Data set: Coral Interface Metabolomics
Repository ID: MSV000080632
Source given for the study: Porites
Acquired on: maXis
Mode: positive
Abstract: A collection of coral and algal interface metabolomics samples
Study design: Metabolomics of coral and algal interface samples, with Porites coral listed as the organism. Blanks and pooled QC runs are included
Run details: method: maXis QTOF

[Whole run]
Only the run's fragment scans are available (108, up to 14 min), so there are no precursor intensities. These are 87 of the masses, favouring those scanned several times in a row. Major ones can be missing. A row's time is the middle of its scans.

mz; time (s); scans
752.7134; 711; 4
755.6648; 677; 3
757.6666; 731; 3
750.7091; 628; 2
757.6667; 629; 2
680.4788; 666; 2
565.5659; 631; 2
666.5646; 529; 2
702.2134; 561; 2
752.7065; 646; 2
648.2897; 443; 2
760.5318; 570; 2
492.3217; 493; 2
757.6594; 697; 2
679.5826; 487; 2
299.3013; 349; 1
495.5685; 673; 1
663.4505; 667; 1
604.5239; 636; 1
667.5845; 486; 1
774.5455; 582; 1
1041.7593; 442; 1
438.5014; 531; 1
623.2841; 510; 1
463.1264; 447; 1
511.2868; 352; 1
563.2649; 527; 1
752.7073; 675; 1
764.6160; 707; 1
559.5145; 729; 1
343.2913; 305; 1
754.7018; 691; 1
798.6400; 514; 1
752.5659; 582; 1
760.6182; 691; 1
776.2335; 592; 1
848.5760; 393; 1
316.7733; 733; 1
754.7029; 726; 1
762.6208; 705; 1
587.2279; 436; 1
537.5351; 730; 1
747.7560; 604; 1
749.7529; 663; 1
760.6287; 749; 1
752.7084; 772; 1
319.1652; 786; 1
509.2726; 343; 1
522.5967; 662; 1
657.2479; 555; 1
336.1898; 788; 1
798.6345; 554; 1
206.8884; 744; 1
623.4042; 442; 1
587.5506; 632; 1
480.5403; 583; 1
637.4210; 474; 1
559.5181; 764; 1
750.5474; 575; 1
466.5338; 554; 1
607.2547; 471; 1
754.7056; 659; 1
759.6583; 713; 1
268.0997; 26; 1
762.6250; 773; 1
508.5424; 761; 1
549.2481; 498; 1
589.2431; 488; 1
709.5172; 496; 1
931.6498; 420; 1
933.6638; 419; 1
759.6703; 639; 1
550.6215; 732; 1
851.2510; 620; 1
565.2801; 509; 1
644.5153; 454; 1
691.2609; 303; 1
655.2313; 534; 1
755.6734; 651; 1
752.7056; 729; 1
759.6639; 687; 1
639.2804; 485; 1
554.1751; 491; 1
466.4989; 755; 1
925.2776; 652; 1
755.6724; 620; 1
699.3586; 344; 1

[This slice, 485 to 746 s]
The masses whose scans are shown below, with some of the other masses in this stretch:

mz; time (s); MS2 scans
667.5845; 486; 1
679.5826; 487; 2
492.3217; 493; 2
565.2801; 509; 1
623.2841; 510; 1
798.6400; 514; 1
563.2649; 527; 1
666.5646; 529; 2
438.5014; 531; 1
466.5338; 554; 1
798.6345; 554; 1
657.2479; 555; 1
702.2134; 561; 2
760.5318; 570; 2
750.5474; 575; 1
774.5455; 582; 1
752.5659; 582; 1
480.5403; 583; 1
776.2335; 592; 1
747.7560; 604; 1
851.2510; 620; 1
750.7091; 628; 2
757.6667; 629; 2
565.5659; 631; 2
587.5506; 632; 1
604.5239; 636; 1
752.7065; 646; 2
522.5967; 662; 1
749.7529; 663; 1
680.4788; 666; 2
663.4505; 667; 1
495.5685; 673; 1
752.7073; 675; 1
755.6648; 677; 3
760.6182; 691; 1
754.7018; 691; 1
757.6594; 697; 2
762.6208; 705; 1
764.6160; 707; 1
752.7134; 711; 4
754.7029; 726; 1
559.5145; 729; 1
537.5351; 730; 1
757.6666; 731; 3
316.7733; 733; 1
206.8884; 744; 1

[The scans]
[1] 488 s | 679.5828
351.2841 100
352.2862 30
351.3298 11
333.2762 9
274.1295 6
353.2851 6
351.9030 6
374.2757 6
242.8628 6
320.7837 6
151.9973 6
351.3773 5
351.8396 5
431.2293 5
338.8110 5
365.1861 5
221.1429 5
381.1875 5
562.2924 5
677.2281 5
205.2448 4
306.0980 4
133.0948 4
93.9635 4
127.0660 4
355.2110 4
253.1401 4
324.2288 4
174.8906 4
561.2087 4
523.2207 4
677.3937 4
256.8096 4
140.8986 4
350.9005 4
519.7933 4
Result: Candidate ion formulas, none certain: C37H79N2O8+, score 0.12. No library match.

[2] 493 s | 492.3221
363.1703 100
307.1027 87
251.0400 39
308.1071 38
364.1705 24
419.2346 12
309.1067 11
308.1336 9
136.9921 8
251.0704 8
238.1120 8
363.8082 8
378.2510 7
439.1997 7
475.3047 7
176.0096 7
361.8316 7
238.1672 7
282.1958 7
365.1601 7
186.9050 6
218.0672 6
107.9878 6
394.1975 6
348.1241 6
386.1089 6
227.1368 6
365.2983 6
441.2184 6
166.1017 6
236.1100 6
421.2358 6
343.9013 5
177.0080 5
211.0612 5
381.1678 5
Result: Ion formula probably C30H42N3O3+. A better scan would help confirm this. Some main peaks are unassigned, so the spectrum may be mixed.

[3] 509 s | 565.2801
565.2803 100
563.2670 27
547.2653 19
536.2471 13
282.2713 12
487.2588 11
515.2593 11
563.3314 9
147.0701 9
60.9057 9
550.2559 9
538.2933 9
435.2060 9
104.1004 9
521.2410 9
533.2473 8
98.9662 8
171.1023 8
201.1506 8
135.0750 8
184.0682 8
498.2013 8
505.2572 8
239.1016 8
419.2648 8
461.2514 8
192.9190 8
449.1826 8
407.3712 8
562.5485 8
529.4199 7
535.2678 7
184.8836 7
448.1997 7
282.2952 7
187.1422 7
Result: Ion formula probably C34H37N4O4+.

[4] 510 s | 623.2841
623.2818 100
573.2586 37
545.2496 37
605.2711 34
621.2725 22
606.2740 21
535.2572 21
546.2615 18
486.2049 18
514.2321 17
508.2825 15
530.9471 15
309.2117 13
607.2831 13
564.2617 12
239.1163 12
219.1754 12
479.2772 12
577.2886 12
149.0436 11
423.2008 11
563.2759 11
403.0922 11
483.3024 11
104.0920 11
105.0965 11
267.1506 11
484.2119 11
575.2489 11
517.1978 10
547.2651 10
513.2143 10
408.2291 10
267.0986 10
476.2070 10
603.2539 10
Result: Candidate ion formulas, none certain: C34H40N4NaO6+, score 0.08. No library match.

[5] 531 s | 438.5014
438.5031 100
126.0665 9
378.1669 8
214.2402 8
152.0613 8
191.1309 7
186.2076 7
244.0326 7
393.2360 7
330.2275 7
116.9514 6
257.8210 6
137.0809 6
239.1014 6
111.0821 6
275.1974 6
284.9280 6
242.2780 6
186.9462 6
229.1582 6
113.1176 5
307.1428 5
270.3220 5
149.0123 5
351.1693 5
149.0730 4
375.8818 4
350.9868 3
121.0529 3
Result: Ion formula probably C30H64N+. A better scan would help confirm this.

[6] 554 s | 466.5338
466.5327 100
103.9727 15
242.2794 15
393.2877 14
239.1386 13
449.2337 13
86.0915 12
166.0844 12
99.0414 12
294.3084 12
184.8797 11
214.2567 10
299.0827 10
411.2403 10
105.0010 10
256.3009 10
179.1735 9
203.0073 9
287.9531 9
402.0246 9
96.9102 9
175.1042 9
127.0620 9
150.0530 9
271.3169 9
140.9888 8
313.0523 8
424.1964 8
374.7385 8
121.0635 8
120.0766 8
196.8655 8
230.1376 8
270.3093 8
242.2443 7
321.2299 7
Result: Ion formula probably C32H68N+. Some main peaks are unassigned, so the spectrum may be mixed.

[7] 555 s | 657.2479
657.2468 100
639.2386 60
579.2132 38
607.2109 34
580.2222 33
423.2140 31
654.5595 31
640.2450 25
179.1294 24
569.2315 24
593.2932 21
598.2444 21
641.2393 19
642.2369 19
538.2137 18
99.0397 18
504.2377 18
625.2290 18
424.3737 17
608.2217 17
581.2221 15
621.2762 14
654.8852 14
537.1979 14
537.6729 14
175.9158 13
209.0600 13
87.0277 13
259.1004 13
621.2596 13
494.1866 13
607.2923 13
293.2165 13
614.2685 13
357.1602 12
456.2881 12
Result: Mass differences fit H2O to 639.2386. Formula: undetermined. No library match.

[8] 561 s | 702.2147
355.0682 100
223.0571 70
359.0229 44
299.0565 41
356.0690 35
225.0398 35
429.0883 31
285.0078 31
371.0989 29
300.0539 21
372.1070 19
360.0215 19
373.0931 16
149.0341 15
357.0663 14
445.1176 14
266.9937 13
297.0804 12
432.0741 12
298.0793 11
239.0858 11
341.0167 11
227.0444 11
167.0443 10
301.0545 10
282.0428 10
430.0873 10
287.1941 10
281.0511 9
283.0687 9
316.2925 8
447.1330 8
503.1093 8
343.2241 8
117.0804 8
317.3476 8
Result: Reads as siloxane background ion. A better scan would help confirm this. (p = 0.93)

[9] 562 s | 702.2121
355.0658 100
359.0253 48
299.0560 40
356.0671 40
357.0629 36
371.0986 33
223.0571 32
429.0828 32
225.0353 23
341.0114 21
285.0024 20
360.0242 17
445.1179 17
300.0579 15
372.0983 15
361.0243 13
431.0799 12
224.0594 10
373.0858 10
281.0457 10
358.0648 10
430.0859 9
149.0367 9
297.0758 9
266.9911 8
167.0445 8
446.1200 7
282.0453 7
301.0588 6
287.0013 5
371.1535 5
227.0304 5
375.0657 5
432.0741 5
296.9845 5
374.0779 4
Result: Reads as siloxane background ion. (p = 0.95)

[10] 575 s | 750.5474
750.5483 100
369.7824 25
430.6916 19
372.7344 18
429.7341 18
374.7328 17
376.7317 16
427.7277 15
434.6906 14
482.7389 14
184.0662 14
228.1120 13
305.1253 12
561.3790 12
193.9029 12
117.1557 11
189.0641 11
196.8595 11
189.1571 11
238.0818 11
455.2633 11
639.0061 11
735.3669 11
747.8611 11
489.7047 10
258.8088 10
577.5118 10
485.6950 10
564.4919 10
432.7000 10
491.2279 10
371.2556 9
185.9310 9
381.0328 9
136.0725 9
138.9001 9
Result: Ion formula probably C41H77NNaO9+. Another ion of the same compound would help confirm this. Some main peaks are unassigned, so the spectrum may be mixed.

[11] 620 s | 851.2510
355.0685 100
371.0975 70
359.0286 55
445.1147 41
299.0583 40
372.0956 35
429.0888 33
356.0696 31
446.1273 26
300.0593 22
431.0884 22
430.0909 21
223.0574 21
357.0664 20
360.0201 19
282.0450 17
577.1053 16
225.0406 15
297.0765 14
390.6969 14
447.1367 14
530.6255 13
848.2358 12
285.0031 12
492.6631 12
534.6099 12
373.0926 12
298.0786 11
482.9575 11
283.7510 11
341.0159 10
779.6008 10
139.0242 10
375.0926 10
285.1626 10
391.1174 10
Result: Ion formula probably C44H44NaO16+. (p = 0.63).
Assigned peaks:
431.0884 = C26H16NaO5+
391.1174 = C23H19O6+
375.0926 = C15H19O11+
373.0926 = C19H17O8+
372.0956 = C21H17NaO5+•
371.0975 = C16H19O10+
300.0593 = C14H13NaO6+•
299.0583 = C7H16NaO11+
297.0765 = C17H13O5+
223.0574 = C9H12NaO5+
139.0242 = C3H7O6+

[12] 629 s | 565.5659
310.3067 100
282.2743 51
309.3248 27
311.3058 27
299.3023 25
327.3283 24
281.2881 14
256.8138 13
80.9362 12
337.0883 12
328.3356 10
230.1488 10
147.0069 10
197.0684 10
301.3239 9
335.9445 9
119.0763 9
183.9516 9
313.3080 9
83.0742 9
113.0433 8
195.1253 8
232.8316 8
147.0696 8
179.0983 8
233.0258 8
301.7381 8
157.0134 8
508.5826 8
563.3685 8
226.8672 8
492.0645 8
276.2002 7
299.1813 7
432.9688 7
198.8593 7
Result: Ion formula probably C36H73N2O2+. Some main peaks are unassigned, so the spectrum may be mixed.

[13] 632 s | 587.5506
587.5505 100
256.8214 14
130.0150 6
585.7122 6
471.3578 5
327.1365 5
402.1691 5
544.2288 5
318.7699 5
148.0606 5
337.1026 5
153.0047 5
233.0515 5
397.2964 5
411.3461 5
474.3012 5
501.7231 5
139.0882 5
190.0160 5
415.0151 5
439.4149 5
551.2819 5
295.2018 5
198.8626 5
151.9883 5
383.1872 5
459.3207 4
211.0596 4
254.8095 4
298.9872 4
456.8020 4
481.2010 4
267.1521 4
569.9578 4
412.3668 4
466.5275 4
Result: Ion formula probably C36H72N2NaO2+. Another ion of the same compound would help confirm this.

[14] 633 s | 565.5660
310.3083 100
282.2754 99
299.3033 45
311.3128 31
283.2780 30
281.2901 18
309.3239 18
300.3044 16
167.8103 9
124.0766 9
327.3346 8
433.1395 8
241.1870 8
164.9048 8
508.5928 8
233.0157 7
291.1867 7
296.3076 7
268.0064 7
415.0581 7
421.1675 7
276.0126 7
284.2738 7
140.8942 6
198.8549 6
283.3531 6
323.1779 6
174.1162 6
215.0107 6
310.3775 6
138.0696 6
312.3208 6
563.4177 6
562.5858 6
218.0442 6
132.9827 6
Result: Ion formula probably C36H73N2O2+. Some main peaks are unassigned, so the spectrum may be mixed.

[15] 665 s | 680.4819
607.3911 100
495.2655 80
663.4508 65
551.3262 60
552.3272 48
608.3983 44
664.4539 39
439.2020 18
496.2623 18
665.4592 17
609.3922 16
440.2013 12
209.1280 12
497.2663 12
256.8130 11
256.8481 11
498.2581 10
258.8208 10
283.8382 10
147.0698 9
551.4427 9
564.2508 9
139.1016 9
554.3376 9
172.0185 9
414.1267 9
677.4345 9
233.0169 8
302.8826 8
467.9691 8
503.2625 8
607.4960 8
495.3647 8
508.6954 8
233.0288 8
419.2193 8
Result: Likely Tris(2,4-di-tert-butylphenyl)phosphate, CC(C)(C)c1ccc(OP(=O)(Oc2ccc(C(C)(C)C)cc2C(C)(C)C)Oc2ccc(C(C)(C)C)cc2C(C)(C)C)c(C(C)(C)C)c1 (C42H63O4P, [M+NH4]+). A better scan would help confirm this. (p = 0.74).
Candidates for C42H63O4P [M+NH4]+, with the chance of each:
Tris(2,4-di-tert-butylphenyl)phosphate, CC(C)(C)c1ccc(OP(=O)(Oc2ccc(C(C)(C)C)cc2C(C)(C)C)Oc2ccc(C(C)(C)C)cc2C(C)(C)C)c(C(C)(C)C)c1: 74%
something else: 26%
Assigned peaks:
663.4508 = C42H64O4P+
609.3922 = C37H56NO4P+•
608.3983 = C38H57O4P+•
607.3911 = C38H56O4P+
554.3376 = C33H49NO4P+
551.3262 = C34H48O4P+
497.2663 = C29H40NO4P+•
496.2623 = C29H39NO4P+
495.2655 = C30H40O4P+
439.2020 = C26H32O4P+

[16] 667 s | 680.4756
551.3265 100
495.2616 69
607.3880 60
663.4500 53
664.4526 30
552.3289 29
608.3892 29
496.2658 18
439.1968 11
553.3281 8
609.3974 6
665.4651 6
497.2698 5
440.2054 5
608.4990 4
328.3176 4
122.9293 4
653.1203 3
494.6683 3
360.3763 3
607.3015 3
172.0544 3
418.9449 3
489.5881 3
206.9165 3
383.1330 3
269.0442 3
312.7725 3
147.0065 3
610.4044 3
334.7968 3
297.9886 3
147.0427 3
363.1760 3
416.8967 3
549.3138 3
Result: Ion formula probably C42H67NO4P+. A better scan would help confirm this.

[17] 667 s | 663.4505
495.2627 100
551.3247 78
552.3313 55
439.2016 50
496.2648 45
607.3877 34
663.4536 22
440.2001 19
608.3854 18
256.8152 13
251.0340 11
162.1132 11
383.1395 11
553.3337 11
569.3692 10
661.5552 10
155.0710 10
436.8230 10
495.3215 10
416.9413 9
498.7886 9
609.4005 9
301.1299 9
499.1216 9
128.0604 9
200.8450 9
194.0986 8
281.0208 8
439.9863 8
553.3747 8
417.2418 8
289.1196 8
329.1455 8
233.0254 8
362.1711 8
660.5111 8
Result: Elutes with scan 15, and the two masses fit one molecule, C42H63O4P, as [M+NH4]+ there and [M+H]+ here. So this ion is probably C42H64O4P+.

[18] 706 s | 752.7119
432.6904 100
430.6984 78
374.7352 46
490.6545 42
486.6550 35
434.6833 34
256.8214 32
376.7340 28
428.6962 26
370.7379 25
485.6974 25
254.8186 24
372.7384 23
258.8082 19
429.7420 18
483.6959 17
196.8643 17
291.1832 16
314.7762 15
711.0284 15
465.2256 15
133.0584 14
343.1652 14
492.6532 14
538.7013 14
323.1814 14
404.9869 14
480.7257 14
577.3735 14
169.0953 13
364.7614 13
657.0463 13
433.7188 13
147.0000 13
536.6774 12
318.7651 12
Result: Ion formula probably C47H94NO5+. Some main peaks are unassigned, so the spectrum may be mixed.

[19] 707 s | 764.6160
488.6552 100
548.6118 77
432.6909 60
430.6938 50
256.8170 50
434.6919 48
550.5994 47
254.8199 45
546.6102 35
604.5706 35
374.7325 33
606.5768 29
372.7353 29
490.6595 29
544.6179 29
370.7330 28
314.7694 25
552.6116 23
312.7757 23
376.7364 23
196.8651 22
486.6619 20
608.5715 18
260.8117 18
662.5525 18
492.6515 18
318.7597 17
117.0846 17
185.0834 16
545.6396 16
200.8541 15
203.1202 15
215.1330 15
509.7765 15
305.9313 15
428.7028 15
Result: Ion formula probably C42H87NO8P+. Some main peaks are unassigned, so the spectrum may be mixed.

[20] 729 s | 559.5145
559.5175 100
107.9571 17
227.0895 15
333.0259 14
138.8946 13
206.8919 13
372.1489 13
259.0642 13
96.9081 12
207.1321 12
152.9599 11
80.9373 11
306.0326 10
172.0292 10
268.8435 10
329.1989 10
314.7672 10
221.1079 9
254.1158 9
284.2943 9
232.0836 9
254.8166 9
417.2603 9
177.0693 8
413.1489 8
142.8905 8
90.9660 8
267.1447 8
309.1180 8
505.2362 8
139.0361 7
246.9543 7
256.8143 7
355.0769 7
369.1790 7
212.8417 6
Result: Ion formula probably C34H68N2NaO2+. Another ion of the same compound would help confirm this.

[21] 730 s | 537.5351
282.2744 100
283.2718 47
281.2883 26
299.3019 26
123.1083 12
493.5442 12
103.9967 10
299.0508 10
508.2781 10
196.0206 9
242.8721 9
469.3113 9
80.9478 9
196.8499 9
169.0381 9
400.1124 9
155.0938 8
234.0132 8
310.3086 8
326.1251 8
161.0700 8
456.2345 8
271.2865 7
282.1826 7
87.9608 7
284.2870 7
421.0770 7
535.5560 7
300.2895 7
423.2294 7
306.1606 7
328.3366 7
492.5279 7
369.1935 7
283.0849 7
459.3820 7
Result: Ion formula probably C34H69N2O2+. Some main peaks are unassigned, so the spectrum may be mixed.

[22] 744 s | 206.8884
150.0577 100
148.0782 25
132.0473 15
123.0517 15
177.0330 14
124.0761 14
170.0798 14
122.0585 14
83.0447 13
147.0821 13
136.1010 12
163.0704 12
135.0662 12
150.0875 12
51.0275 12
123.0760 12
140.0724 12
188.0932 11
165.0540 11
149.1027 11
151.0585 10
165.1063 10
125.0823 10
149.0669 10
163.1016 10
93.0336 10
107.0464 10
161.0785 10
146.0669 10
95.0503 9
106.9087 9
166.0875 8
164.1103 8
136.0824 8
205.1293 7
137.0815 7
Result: Formula: undetermined. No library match.

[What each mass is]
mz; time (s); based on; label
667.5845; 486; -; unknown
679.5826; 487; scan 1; unknown
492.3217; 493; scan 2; tentatively C30H42N3O3+ (the spectrum may be mixed)
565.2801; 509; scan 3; tentatively C34H37N4O4+
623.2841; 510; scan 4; unknown
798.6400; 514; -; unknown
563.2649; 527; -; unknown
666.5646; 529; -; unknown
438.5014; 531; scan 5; tentatively C30H64N+
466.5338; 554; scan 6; tentatively C32H68N+ (the spectrum may be mixed)
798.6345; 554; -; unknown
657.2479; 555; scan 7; unknown
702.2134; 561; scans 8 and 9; probably a siloxane background ion
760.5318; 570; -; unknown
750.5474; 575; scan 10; tentatively C41H77NNaO9+ (the spectrum may be mixed)
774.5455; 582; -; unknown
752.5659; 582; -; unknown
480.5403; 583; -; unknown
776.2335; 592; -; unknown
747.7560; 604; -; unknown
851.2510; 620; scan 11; tentatively C44H44NaO16+
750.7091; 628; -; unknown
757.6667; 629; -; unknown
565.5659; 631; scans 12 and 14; tentatively C36H73N2O2+ (the spectrum may be mixed)
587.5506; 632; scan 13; tentatively C36H72N2NaO2+
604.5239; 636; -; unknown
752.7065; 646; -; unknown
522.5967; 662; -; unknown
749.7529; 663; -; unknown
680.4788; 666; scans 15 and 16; likely Tris(2,4-di-tert-butylphenyl)phosphate, C42H63O4P [M+NH4]+, usually a lab contaminant
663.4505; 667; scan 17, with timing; probably [M+H]+ of the molecule that gives 680.4788 (likely Tris(2,4-di-tert-butylphenyl)phosphate), usually a lab contaminant
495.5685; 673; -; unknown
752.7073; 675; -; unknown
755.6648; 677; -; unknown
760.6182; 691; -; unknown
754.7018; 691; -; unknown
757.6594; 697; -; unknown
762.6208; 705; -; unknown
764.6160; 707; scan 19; tentatively C42H87NO8P+ (the spectrum may be mixed)
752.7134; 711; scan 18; tentatively C47H94NO5+ (the spectrum may be mixed)
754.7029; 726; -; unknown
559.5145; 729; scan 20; tentatively C34H68N2NaO2+
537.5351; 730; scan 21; tentatively C34H69N2O2+ (the spectrum may be mixed)
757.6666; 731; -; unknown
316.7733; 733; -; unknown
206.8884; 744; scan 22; unknown

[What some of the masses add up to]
- At 666 s, 2 masses probably come from one molecule, likely Tris(2,4-di-tert-butylphenyl)phosphate (C42H63O4P), usually a lab contaminant: 680.4788 [M+NH4]+ and 663.4505 [M+H]+.